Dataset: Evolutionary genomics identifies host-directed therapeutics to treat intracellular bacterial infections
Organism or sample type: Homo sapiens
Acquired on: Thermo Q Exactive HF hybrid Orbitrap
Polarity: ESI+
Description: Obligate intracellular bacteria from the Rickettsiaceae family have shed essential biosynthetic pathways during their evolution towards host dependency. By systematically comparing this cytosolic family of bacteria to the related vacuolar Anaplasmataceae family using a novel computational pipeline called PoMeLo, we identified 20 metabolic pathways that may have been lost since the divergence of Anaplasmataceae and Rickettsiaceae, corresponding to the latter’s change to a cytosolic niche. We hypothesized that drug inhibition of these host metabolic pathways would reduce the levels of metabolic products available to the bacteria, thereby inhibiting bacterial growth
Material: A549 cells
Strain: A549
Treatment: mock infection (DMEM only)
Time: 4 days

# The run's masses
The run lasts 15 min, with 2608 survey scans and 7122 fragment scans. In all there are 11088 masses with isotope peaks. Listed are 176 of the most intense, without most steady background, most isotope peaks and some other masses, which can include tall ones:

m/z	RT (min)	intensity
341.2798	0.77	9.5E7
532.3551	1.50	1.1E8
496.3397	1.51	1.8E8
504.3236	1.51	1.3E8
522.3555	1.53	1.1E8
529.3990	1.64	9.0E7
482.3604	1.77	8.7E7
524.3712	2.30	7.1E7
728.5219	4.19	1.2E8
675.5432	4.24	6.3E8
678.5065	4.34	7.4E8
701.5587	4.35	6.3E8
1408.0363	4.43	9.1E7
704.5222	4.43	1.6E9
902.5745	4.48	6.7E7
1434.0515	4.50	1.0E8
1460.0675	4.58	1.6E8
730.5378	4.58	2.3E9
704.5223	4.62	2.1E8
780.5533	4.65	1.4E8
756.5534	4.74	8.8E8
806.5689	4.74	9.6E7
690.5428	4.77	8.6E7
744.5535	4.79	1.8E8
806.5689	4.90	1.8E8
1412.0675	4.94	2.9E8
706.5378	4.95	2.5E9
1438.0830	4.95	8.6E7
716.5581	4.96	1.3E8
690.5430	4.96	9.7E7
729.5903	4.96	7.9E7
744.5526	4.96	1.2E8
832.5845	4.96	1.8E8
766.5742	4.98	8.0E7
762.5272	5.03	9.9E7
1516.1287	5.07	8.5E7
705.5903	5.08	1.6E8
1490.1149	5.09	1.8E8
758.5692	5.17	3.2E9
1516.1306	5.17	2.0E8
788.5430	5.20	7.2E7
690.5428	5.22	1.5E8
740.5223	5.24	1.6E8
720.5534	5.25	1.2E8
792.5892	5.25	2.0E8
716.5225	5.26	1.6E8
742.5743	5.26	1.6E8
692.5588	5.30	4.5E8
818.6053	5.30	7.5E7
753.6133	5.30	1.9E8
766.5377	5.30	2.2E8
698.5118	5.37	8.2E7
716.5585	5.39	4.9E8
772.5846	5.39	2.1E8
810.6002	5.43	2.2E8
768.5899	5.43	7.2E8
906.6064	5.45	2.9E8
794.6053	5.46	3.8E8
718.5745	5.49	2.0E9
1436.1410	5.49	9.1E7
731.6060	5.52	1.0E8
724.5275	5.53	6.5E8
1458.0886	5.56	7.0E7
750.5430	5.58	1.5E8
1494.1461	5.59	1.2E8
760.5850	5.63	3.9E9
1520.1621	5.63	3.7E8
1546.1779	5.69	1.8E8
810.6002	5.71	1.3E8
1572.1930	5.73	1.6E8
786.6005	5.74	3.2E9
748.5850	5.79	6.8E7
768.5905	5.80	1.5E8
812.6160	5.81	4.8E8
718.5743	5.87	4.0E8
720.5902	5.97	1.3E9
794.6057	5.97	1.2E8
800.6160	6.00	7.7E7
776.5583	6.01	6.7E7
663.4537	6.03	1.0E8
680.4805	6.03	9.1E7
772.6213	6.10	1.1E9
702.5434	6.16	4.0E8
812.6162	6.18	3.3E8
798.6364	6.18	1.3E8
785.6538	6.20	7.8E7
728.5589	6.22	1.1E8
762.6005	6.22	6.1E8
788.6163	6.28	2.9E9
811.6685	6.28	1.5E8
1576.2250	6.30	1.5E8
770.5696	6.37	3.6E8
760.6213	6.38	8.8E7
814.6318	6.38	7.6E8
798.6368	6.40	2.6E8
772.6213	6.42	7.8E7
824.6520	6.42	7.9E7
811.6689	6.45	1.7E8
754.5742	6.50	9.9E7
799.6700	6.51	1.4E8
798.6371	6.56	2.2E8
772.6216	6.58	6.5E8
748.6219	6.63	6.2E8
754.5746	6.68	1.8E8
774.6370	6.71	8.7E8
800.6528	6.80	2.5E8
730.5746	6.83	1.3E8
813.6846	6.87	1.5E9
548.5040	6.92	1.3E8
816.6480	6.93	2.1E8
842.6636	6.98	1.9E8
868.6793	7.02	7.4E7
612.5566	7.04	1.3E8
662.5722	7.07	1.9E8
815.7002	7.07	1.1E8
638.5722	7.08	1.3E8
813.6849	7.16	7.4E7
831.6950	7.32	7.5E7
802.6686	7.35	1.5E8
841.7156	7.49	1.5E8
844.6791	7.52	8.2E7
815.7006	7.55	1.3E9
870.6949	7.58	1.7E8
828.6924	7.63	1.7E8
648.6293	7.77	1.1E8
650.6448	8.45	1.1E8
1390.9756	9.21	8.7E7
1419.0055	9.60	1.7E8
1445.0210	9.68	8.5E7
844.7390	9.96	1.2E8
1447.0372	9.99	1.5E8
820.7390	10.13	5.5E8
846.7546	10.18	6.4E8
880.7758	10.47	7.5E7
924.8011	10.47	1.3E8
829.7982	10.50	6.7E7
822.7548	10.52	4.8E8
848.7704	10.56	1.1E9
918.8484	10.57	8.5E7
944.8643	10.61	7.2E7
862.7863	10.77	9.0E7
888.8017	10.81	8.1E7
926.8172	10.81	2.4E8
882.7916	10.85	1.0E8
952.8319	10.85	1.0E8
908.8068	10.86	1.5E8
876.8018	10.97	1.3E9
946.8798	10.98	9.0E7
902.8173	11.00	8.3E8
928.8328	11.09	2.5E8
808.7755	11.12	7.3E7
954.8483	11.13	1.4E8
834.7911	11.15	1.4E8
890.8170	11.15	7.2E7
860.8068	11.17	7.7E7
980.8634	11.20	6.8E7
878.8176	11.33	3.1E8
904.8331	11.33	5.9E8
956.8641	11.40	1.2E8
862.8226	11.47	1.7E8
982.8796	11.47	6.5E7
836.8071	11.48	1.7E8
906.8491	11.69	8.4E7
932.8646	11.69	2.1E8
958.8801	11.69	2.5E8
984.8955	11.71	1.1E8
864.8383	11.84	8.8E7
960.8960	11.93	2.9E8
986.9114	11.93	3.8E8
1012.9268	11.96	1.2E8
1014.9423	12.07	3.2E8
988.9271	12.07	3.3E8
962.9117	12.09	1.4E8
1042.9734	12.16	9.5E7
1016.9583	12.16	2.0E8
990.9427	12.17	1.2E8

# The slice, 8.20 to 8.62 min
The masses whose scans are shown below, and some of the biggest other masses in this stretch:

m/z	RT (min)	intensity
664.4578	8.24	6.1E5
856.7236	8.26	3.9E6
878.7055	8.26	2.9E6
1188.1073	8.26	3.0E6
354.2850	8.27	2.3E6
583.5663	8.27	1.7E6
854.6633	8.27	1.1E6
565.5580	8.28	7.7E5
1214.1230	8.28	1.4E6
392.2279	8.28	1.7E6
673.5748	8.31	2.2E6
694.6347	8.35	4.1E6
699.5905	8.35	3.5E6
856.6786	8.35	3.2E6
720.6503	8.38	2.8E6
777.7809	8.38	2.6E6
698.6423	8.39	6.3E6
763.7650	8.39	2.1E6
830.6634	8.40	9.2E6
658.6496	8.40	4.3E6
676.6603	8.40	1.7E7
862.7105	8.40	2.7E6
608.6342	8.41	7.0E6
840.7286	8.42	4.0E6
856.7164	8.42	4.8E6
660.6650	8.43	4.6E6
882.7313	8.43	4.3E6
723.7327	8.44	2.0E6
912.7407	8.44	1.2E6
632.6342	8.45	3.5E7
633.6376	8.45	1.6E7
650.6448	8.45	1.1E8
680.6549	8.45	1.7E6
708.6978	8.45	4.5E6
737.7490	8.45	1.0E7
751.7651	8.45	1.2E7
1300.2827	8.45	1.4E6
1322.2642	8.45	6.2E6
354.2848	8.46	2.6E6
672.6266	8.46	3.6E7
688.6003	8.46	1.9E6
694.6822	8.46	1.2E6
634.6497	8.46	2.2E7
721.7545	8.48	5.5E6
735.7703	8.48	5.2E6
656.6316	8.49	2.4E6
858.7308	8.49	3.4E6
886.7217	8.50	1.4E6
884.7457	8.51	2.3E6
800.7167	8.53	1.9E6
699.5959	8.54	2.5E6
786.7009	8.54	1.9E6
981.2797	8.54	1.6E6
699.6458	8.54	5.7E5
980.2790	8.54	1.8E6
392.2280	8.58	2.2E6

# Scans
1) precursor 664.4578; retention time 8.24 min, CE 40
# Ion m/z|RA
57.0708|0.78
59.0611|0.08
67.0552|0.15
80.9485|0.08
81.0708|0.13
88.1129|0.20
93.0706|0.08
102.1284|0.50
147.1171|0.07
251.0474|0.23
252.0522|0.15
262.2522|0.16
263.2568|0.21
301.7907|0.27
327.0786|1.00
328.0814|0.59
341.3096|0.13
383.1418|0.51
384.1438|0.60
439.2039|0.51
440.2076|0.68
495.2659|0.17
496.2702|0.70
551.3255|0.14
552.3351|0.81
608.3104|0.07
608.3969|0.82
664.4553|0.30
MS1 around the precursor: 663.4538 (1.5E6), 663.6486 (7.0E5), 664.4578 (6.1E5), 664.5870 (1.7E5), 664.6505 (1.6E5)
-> Ion formula C42H64O4P+; adduct and structure open. The selected precursor is its M+1 isotope peak.

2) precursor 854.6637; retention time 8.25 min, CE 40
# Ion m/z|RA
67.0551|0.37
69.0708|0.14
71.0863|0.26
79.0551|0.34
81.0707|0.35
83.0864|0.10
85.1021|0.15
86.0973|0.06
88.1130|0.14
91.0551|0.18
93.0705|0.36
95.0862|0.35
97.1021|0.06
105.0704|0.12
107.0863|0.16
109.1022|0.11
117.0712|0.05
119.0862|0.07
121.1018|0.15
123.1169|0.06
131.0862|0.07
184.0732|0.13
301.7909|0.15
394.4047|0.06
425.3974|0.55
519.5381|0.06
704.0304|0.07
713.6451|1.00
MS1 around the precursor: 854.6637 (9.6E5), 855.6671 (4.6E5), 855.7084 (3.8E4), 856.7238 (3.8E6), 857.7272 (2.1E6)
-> Ion formula C49H93NO8P+; adduct and structure open. Class: Glycerophospholipids.
Peak formulas, by exact mass: 67.0551 C5H7+ | 69.0708 C5H9+ | 71.0863 C5H11+ | 79.0551 C6H7+ | 81.0707 C6H9+ | 83.0864 C6H11+ | 85.1021 C6H13+ | 86.0973 C5H12N+ | 88.1130 C5H14N+ | 91.0551 C7H7+ | 93.0705 C7H9+ | 95.0862 C7H11+ | 97.1021 C7H13+ | 105.0704 C8H9+ | 107.0863 C8H11+ | 109.1022 C8H13+ | 117.0712 C9H9+ | 119.0862 C9H11+ | 121.1018 C9H13+ | 123.1169 C9H15+ | 131.0862 C10H11+

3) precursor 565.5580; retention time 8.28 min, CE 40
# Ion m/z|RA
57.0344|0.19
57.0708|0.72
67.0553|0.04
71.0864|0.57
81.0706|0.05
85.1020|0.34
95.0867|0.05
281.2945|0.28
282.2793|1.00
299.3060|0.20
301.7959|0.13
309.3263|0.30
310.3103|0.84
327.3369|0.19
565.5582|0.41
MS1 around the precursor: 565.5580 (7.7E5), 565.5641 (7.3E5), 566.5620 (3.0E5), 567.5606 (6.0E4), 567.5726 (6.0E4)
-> By mass alone: 85.1020 C6H13+, 71.0864 C5H11+, 57.0708 C4H9+. Formula: undetermined. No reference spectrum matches.

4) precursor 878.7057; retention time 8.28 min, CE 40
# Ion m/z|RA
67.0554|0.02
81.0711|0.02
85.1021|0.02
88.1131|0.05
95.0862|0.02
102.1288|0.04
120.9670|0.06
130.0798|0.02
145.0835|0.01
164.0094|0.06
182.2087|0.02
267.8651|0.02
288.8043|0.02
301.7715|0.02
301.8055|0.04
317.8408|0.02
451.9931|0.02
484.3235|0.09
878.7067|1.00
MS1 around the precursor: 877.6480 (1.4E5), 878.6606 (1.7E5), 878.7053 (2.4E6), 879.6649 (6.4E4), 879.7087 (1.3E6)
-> Tentative composition C50H97NNaO9+. Another ion of the same compound would help confirm this.

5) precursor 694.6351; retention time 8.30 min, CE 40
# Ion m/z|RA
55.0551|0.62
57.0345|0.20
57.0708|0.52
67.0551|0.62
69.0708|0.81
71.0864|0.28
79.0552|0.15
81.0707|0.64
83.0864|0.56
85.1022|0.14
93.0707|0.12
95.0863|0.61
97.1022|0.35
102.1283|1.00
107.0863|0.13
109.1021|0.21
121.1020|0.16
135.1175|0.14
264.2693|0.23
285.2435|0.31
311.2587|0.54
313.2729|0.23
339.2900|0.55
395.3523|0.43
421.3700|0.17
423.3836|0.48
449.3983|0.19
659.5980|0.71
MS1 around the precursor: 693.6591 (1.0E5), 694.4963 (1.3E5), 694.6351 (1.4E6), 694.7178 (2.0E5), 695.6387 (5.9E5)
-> Ion formula C43H84NO5+; adduct and structure open.
Peak formulas, by exact mass: 55.0551 C4H7+ | 57.0345 C3H5O+ | 57.0708 C4H9+ | 67.0551 C5H7+ | 69.0708 C5H9+ | 71.0864 C5H11+ | 79.0552 C6H7+ | 81.0707 C6H9+ | 83.0864 C6H11+ | 85.1022 C6H13+ | 93.0707 C7H9+ | 95.0863 C7H11+ | 97.1022 C7H13+ | 107.0863 C8H11+ | 109.1021 C8H13+ | 121.1020 C9H13+ | 135.1175 C10H15+ | 264.2693 C18H34N+ | 285.2435 C17H33O3+ | 421.3700 C27H49O3+

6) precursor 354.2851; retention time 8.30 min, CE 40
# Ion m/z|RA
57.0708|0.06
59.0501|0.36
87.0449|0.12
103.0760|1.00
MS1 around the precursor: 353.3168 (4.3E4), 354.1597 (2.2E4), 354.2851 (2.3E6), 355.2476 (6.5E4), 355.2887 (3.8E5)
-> Ion C17H40NO6+, likely [M+NH4]+ of C17H36O6; structure open. Class: Organooxygen compounds.
Structure candidates for C17H36O6 [M+NH4]+, most likely first: 0.38 CCCCOCCOCCOCOCCOCCOCCCC | 0.62 not listed
Peak formulas, by exact mass: 57.0708 C4H9+ | 59.0501 C3H7O+ | 87.0449 C4H7O2+ | 103.0760 C5H11O2+

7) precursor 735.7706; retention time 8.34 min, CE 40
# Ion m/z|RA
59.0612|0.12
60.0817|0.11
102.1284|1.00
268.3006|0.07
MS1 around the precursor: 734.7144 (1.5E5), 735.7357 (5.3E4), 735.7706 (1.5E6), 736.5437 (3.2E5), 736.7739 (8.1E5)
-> Precursor ion composition C48H99N2O2+; no structure assigned.
Peak formulas, by exact mass: 59.0612 C2H7N2+ | 60.0817 C3H10N+ | 102.1284 C6H16N+ | 268.3006 C18H38N+

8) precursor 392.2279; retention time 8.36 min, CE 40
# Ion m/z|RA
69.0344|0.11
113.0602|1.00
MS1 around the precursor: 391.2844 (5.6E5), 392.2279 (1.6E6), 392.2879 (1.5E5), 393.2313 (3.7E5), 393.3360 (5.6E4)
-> Ion C18H34NO8+, likely [M+NH4]+ of C18H30O8; structure open.
Structure candidates for C18H30O8 [M+NH4]+, most likely first: 0.53 C=C(C)C(=O)OCCOCCOCCOCCOCCOC(=O)C(=C)C | 0.47 not listed
Peak formulas, by exact mass: 69.0344 C4H5O+ | 113.0602 C6H9O2+

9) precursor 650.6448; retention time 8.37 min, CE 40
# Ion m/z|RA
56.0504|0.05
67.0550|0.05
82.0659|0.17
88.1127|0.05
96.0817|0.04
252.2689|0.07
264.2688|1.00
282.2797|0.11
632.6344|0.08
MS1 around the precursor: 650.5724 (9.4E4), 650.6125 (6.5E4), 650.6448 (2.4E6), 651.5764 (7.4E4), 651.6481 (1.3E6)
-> Fragments are those of a ceramide. Mass fits Cer 18:1;O2/24:0, C42H83NO3, as [M+H]+.
Peak formulas, by exact mass: 56.0504 C3H6N+ | 67.0550 C5H7+ | 82.0659 C5H8N+ | 88.1127 C5H14N+ | 96.0817 C6H10N+

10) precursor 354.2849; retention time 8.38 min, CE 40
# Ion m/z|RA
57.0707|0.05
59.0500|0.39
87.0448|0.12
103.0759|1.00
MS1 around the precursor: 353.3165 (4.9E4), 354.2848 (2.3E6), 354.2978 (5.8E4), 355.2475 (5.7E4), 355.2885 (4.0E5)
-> Ion C17H40NO6+, likely [M+NH4]+ of C17H36O6; structure open. Class: Organooxygen compounds.
Structure candidates for C17H36O6 [M+NH4]+, most likely first: 0.38 CCCCOCCOCCOCOCCOCCOCCCC | 0.62 not listed
Peak formulas, by exact mass: 57.0707 C4H9+ | 59.0500 C3H7O+ | 87.0448 C4H7O2+ | 103.0759 C5H11O2+

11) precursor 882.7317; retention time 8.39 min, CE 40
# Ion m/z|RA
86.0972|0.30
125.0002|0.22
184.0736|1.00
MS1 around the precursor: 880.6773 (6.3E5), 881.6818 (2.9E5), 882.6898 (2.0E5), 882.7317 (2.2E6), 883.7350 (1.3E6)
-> Lipid: PC O-44:3 (C52H100NO7P, [M+H]+).
Peak formulas, by exact mass: 86.0972 C5H12N+ | 125.0002 C2H6O4P+ | 184.0736 C5H15NO4P+

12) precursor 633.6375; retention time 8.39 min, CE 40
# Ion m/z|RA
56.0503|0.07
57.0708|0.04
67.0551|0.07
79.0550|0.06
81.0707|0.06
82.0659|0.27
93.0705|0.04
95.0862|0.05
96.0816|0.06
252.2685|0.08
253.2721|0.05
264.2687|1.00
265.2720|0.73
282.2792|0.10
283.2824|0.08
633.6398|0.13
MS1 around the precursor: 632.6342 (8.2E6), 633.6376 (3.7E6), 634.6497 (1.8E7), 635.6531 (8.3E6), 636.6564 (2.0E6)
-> Ion formula C42H82NO2+; adduct and structure open. The selected precursor is its M+1 isotope peak.

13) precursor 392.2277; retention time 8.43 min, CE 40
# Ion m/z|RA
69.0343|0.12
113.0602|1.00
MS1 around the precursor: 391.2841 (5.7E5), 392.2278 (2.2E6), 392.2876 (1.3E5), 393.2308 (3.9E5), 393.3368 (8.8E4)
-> Ion C18H34NO8+, likely [M+NH4]+ of C18H30O8; structure open.
Structure candidates for C18H30O8 [M+NH4]+, most likely first: 0.53 C=C(C)C(=O)OCCOCCOCCOCCOCCOC(=O)C(=C)C | 0.47 not listed
Peak formulas, by exact mass: 69.0343 C4H5O+ | 113.0602 C6H9O2+

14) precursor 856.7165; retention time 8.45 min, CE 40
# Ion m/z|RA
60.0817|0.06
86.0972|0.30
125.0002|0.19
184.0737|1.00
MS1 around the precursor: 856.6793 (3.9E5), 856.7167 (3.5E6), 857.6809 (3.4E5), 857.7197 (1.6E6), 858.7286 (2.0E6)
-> Lipid: PC O-42:2 (C50H98NO7P, [M+H]+).
Peak formulas, by exact mass: 60.0817 C3H10N+ | 86.0972 C5H12N+ | 125.0002 C2H6O4P+ | 184.0737 C5H15NO4P+

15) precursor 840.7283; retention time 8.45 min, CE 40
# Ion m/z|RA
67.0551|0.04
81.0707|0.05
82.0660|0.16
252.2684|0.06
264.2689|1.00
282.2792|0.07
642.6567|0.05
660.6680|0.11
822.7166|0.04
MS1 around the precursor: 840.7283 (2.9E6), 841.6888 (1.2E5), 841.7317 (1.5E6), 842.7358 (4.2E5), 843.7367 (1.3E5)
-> hexosylceramide; HexCer 18:1;O2/26:0; C50H97NO8; [M+H]+.
Peak formulas, by exact mass: 67.0551 C5H7+ | 81.0707 C6H9+ | 82.0660 C5H8N+ | 642.6567 C44H84NO+ | 660.6680 C44H86NO2+

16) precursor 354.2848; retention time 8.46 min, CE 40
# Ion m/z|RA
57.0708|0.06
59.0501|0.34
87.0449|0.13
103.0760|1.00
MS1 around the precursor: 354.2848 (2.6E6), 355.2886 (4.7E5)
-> Ion C17H40NO6+, likely [M+NH4]+ of C17H36O6; structure open. Class: Organooxygen compounds.
Structure candidates for C17H36O6 [M+NH4]+, most likely first: 0.38 CCCCOCCOCCOCOCCOCCOCCCC | 0.62 not listed
Peak formulas, by exact mass: 57.0708 C4H9+ | 59.0501 C3H7O+ | 87.0449 C4H7O2+ | 103.0760 C5H11O2+

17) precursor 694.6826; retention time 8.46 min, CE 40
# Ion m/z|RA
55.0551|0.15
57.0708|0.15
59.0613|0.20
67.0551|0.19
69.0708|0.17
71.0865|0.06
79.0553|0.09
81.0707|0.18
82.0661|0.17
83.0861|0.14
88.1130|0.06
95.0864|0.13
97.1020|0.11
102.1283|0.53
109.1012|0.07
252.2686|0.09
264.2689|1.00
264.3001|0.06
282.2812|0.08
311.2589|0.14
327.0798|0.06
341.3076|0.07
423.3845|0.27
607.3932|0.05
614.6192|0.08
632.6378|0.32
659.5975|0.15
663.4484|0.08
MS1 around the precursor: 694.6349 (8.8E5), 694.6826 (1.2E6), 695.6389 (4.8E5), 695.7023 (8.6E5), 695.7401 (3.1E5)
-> By mass alone: 102.1283 C6H16N+, 97.1020 C7H13+, 95.0864 C7H11+, 88.1130 C5H14N+, 83.0861 C6H11+, 82.0661 C5H8N+, 81.0707 C6H9+, 71.0865 C5H11+, 69.0708 C5H9+, 67.0551 C5H7+, 57.0708 C4H9+, 55.0551 C4H7+. Formula: undetermined. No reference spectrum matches.

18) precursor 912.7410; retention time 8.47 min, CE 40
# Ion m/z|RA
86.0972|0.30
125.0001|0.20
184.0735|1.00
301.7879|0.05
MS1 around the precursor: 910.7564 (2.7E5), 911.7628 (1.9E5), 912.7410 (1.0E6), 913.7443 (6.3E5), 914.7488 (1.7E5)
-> Tentative composition C53H103NO8P+.
Peak formulas, by exact mass: 86.0972 C5H12N+ | 125.0001 C2H6O4P+ | 184.0735 C5H15NO4P+

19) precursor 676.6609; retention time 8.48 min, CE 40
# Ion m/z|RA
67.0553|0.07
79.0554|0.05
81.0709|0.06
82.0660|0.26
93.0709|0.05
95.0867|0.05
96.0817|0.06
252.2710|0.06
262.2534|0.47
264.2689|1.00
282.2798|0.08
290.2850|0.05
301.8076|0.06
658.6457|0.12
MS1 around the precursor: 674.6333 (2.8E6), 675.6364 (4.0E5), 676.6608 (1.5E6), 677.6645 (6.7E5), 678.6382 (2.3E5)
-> Lipid: Cer 44:2;O2 (C44H85NO3, [M+H]+). Only the total of carbons and double bonds is known.
Peak formulas, by exact mass: 67.0553 C5H7+ | 79.0554 C6H7+ | 81.0709 C6H9+ | 82.0660 C5H8N+ | 93.0709 C7H9+ | 95.0867 C7H11+ | 96.0817 C6H10N+ | 252.2710 C17H34N+ | 282.2798 C18H36NO+ | 290.2850 C20H36N+

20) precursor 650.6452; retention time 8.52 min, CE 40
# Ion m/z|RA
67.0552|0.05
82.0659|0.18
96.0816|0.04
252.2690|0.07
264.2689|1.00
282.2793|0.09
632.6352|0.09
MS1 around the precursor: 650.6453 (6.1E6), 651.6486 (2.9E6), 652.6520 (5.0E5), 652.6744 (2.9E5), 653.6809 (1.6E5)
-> ceramide; Cer 18:1;O2/24:0; C42H83NO3; [M+H]+. Double-bond positions are not determined.
Peak formulas, by exact mass: 67.0552 C5H7+ | 82.0659 C5H8N+ | 96.0816 C6H10N+

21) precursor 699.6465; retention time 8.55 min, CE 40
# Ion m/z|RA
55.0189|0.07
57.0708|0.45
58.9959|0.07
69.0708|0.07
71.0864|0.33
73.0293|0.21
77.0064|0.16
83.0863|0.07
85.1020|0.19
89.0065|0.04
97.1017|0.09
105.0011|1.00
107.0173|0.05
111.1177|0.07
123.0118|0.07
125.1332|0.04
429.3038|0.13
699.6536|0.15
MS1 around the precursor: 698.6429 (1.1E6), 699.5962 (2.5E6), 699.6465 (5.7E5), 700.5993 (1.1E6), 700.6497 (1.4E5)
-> By mass alone: 111.1177 C8H15+, 97.1017 C7H13+, 85.1020 C6H13+, 83.0863 C6H11+, 73.0293 C3H5O2+, 71.0864 C5H11+, 69.0708 C5H9+. Formula: undetermined. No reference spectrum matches. The spectrum may be mixed.

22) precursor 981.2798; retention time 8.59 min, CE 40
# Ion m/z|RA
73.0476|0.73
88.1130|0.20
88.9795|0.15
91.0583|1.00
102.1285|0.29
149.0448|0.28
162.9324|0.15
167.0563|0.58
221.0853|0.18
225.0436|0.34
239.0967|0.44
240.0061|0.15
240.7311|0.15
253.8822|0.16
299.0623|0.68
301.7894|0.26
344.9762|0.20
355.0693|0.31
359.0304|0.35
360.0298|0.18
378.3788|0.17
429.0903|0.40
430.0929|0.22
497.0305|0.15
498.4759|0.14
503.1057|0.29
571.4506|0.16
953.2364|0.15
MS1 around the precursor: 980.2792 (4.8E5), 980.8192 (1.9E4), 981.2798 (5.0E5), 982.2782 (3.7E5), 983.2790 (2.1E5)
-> Reads as siloxane background ion.

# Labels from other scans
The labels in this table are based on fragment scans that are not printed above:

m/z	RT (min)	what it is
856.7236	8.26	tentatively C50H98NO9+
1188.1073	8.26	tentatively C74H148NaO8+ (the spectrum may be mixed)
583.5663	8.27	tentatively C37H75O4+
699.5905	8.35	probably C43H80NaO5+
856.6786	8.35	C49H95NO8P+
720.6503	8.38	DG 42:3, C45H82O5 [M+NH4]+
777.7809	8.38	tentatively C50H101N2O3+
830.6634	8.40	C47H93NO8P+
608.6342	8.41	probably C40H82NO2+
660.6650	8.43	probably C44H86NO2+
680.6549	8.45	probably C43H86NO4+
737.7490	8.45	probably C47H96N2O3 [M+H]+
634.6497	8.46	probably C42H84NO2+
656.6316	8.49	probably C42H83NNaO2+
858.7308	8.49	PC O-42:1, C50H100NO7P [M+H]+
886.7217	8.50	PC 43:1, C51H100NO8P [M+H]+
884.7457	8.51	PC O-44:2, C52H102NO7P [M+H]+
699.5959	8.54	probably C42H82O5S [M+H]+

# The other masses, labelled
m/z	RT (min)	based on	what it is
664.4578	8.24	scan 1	perhaps an isotope peak of C42H64O4P+
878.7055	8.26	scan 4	tentatively C50H97NNaO9+
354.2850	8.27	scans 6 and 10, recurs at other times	probably C17H36O6 [M+NH4]+ (perhaps background, or a peak's tail)
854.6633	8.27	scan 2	C49H93NO8P+
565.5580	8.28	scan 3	unassigned
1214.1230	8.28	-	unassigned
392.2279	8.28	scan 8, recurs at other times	probably C18H30O8 [M+NH4]+ (perhaps background, or a peak's tail)
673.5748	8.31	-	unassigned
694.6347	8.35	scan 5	C43H84NO5+
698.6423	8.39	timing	probably [M+Na]+ of the molecule that gives 676.6603 (Cer 44:2;O2)
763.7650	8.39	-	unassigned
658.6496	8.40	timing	probably [M+H-H2O]+ of the molecule that gives 676.6603 (Cer 44:2;O2)
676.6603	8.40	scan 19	Cer 44:2;O2, C44H85NO3 [M+H]+
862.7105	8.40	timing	probably [M+Na]+ of the molecule that gives 840.7286 (HexCer 18:1;O2/26:0)
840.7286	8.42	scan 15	HexCer 18:1;O2/26:0, C50H97NO8 [M+H]+
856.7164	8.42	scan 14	PC O-42:2, C50H98NO7P [M+H]+
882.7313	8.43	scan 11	PC O-44:3, C52H100NO7P [M+H]+
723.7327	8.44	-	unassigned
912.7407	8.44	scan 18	tentatively C53H103NO8P+
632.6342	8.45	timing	probably [M+H-H2O]+ of the molecule that gives 650.6448 (Cer 18:1;O2/24:0)
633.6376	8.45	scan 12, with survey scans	probably an isotope peak of 632.6342
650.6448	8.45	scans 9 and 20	Cer 18:1;O2/24:0, C42H83NO3 [M+H]+
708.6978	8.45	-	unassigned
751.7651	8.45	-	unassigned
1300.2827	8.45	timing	probably [2M+H]+ of the molecule that gives 650.6448 (Cer 18:1;O2/24:0)
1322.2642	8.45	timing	probably [2M+Na]+ of the molecule that gives 650.6448 (Cer 18:1;O2/24:0)
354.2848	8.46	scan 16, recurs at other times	probably C17H36O6 [M+NH4]+ (perhaps background, or a peak's tail)
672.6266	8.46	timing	probably [M+Na]+ of the molecule that gives 650.6448 (Cer 18:1;O2/24:0)
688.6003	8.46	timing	probably [M+K]+ of the molecule that gives 650.6448 (Cer 18:1;O2/24:0)
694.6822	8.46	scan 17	unassigned
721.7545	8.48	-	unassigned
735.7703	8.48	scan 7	C48H99N2O2+
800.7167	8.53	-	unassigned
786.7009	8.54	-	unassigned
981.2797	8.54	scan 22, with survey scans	probably an isotope peak of 980.2790
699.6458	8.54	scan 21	unassigned
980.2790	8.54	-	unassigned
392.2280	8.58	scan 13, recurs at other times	probably C18H30O8 [M+NH4]+ (perhaps background, or a peak's tail)

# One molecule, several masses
- At 8.40 min, 3 masses probably come from one molecule, Cer 44:2;O2 (C44H85NO3): 676.6603 [M+H]+, 698.6423 [M+Na]+ and 658.6496 [M+H-H2O]+.
- At 8.42 min, 2 masses probably come from one molecule, HexCer 18:1;O2/26:0 (C50H97NO8): 840.7286 [M+H]+ and 862.7105 [M+Na]+.
- At 8.45 min, 6 masses probably come from one molecule, Cer 18:1;O2/24:0 (C42H83NO3): 650.6448 [M+H]+, 672.6266 [M+Na]+, 688.6003 [M+K]+, 632.6342 [M+H-H2O]+, 1300.2827 [2M+H]+ and 1322.2642 [2M+Na]+.